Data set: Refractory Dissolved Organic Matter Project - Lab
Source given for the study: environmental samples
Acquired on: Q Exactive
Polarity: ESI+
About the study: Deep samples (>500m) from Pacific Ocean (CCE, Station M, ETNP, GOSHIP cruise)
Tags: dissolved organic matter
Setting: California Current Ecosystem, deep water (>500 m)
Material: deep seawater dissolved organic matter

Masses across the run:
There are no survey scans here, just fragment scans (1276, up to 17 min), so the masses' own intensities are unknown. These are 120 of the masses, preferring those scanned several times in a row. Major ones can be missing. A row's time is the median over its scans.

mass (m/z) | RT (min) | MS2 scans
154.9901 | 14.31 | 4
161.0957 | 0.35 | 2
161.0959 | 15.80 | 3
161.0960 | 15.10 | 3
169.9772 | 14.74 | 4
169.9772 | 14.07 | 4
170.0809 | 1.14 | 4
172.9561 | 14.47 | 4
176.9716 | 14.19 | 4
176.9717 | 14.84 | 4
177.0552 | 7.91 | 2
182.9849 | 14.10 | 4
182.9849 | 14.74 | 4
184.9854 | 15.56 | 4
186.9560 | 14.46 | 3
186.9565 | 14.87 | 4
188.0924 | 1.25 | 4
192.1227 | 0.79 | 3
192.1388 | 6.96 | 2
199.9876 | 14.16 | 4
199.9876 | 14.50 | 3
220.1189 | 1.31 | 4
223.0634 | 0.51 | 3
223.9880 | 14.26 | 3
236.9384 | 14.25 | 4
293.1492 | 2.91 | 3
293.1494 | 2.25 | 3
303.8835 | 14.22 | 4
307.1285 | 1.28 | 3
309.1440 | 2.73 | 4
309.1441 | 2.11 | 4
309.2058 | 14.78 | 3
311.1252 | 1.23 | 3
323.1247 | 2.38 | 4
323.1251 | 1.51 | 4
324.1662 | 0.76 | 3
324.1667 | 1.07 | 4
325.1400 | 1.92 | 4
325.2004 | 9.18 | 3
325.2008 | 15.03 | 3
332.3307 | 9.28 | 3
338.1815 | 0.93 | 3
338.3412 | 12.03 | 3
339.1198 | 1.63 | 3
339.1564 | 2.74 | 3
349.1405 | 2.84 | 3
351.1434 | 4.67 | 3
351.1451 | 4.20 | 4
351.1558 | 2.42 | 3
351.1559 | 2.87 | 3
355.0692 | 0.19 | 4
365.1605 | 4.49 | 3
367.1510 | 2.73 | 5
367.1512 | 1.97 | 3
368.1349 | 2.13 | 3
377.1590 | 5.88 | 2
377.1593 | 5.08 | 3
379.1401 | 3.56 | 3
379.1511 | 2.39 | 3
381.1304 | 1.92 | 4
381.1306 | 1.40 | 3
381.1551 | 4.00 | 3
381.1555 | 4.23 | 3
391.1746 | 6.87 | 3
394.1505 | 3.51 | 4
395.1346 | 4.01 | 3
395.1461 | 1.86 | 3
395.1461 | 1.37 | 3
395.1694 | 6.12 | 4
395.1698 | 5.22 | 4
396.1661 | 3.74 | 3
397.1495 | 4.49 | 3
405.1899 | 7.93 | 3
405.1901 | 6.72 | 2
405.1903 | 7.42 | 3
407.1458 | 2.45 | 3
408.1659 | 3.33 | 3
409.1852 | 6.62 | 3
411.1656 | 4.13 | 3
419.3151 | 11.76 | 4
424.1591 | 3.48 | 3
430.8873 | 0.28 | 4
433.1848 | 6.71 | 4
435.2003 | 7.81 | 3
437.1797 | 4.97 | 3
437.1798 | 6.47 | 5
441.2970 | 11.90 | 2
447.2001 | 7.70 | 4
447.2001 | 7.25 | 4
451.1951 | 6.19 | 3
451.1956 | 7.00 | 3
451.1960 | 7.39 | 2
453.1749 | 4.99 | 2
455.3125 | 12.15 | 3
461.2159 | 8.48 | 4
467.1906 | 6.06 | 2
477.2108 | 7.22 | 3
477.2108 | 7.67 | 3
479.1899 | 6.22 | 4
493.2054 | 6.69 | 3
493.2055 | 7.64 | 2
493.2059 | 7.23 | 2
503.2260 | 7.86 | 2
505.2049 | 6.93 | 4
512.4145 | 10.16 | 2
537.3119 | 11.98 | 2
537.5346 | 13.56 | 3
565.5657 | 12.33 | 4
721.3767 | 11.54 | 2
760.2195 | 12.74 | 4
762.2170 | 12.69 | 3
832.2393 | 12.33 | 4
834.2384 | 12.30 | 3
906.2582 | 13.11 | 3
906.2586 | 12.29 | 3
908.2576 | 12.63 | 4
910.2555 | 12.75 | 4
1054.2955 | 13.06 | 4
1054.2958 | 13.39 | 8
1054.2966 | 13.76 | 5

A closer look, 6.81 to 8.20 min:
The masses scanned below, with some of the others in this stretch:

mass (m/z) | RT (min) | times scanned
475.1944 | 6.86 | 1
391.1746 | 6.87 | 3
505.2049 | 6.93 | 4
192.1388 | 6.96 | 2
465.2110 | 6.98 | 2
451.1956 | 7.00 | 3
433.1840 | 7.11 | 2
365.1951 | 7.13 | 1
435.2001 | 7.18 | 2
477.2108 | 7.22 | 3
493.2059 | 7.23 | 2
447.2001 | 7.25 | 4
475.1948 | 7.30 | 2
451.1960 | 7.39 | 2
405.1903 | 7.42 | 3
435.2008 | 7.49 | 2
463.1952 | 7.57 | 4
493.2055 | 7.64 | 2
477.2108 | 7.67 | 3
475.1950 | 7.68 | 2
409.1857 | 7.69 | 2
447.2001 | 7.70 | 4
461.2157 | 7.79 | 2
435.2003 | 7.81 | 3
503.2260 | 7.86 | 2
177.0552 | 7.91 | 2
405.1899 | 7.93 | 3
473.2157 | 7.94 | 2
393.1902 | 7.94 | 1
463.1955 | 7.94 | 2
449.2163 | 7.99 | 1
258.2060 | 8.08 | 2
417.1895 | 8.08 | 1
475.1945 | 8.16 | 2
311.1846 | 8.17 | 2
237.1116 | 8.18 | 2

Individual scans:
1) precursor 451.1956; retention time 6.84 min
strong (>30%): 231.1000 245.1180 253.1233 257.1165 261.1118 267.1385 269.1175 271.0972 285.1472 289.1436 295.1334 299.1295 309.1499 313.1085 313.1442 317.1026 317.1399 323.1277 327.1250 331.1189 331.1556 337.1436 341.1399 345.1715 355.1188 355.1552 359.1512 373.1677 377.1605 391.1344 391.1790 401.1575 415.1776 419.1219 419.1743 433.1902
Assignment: Best ion formula, uncertain: C23H31O9+. This scan alone may not settle the call.

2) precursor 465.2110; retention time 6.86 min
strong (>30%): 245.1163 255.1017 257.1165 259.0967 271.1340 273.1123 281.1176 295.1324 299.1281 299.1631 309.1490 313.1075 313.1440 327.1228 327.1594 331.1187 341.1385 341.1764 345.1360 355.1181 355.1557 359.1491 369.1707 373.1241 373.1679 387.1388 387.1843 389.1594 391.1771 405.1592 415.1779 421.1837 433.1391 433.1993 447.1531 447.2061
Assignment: Best ion formula, uncertain: C24H33O9+. This scan alone may not settle the call.

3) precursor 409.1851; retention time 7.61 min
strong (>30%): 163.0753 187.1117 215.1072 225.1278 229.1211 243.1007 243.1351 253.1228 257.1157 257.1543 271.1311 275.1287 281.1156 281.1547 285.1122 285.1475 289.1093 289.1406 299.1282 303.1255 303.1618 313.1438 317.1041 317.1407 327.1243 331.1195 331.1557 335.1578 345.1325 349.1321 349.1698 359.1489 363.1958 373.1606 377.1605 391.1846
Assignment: The ion is C21H29O8+. This ion alone may not settle the call.

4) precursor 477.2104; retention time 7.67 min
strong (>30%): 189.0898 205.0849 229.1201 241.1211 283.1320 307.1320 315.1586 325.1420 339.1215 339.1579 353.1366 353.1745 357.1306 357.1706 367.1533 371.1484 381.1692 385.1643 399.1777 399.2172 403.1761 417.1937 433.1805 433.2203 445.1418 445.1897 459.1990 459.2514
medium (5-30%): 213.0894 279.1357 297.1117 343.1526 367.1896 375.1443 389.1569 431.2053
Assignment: Ion C25H33O9+, likely [M+H]+ of C25H32O9; structure open. This scan alone may not settle the call. Estimated probability 0.80.

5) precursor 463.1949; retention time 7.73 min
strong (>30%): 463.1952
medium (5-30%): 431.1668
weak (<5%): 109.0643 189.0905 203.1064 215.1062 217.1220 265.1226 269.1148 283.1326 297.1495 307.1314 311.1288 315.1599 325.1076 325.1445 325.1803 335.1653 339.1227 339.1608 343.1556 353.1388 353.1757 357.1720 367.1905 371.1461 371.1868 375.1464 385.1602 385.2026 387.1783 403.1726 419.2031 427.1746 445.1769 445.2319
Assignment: Best ion formula, uncertain: C24H31O9+. This scan alone may not settle the call.

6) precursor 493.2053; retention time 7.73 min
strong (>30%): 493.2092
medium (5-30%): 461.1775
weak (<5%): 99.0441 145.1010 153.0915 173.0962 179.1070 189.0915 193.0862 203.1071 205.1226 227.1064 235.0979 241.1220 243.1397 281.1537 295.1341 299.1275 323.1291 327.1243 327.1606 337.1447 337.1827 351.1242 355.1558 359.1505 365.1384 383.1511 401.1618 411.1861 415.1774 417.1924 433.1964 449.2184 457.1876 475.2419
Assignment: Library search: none. Formula: undetermined. Precursor loses CH4O to 461.1775. Fragments with one fitting formula: 145.1010 C11H13+, 99.0441 C5H7O2+.

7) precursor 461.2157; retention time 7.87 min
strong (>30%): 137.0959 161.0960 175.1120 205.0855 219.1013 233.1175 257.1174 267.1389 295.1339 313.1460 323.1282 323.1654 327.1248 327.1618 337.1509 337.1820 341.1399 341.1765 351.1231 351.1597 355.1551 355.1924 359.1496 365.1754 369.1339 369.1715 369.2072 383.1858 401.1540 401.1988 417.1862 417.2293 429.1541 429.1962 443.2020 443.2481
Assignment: The ion is C25H33O8+. This scan alone may not settle the call.

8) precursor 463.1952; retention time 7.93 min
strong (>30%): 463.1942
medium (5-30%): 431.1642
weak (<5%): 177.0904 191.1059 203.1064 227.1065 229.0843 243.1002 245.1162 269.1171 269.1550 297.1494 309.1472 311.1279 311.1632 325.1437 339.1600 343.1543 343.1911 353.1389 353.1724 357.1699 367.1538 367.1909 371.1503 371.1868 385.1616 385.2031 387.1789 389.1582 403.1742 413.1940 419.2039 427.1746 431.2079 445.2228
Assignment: Best ion formula, uncertain: C24H31O9+.

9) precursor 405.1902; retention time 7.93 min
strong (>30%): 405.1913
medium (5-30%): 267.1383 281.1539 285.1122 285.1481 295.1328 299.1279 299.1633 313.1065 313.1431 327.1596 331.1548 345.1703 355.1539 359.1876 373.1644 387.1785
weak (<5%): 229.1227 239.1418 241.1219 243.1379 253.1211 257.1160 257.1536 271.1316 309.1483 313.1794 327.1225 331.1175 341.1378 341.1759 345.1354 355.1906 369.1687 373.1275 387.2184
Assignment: Ion C22H29O7+, likely [M+H]+ of C22H28O7; structure open.

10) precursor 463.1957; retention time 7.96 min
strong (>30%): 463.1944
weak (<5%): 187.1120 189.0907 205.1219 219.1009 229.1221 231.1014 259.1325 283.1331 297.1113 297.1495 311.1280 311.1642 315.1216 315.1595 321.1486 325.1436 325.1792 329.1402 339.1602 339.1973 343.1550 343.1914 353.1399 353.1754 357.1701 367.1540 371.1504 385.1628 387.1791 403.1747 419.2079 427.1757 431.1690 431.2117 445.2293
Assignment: The ion is C24H31O9+.

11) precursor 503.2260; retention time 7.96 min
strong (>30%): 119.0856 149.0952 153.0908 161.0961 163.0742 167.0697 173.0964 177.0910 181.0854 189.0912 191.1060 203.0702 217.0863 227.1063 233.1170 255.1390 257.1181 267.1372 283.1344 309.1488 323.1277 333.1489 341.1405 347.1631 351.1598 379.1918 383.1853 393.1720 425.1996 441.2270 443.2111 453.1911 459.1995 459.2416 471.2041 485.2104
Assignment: Best ion formula, uncertain: C27H35O9+. This scan alone may not settle the call.

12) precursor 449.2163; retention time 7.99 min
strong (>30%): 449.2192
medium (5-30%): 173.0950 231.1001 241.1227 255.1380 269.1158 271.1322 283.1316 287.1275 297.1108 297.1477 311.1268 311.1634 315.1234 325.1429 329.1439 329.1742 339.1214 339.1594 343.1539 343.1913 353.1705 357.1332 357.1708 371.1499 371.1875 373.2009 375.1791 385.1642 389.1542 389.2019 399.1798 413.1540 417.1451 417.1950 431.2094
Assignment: The ion is C24H33O8+. This scan alone may not settle the call.

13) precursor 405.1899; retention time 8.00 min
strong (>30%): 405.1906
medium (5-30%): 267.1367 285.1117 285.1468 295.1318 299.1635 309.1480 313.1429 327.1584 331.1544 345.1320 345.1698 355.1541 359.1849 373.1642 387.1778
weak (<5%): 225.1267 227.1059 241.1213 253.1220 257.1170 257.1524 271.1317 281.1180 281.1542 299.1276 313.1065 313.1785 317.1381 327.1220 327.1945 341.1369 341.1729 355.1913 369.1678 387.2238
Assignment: Ion C22H29O7+, likely [M+H]+ of C22H28O7; structure open. Estimated probability 0.90.

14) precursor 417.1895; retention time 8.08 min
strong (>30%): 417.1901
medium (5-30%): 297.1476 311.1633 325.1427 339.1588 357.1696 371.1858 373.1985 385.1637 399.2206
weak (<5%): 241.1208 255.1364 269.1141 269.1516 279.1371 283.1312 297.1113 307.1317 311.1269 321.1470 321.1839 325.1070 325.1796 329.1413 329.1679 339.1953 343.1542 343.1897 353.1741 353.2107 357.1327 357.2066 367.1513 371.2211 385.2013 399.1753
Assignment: Best ion formula, uncertain: C23H29O7+. May be an in-source fragment. Estimated probability 0.86.

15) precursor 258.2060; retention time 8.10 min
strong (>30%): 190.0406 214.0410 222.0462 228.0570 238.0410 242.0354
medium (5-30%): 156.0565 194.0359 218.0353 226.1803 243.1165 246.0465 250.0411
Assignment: The ion is C14H28NO3+. This scan alone may not settle the call.

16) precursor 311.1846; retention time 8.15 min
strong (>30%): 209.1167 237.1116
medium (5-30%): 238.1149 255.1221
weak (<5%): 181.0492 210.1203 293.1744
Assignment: Ion C17H27O5+, likely [M+H]+ of C17H26O5; structure open. Estimated probability 0.82.

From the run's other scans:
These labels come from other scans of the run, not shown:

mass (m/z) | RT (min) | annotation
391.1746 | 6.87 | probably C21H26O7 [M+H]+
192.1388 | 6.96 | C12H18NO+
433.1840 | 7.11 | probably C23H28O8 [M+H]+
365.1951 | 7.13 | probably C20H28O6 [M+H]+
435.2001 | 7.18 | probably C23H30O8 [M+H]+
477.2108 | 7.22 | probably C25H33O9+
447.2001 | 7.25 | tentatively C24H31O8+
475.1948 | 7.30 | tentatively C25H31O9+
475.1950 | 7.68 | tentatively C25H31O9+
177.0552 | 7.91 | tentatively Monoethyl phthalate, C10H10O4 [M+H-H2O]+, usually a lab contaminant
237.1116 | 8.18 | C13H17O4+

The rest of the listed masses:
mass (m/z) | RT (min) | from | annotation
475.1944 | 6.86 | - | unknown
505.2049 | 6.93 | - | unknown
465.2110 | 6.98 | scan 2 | tentatively C24H33O9+
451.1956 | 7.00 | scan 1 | tentatively C23H31O9+
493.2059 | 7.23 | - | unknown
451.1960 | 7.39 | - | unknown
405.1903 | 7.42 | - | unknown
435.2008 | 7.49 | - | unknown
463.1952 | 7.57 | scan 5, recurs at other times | tentatively C24H31O9+ (perhaps background, or a peak's tail)
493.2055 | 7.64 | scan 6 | unknown
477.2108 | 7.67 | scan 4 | probably C25H32O9 [M+H]+
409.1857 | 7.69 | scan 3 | probably C21H29O8+
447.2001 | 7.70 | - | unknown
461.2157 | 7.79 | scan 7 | probably C25H33O8+
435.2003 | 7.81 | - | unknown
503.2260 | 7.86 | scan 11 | tentatively C27H35O9+
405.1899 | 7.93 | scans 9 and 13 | probably C22H28O7 [M+H]+
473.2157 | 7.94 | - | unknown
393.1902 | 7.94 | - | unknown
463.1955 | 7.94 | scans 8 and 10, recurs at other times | tentatively C24H31O9+ (perhaps background, or a peak's tail)
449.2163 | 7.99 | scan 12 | probably C24H33O8+
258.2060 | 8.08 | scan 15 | probably C14H28NO3+
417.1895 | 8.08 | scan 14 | tentatively C23H29O7+
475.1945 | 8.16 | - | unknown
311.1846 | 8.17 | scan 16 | probably C17H26O5 [M+H]+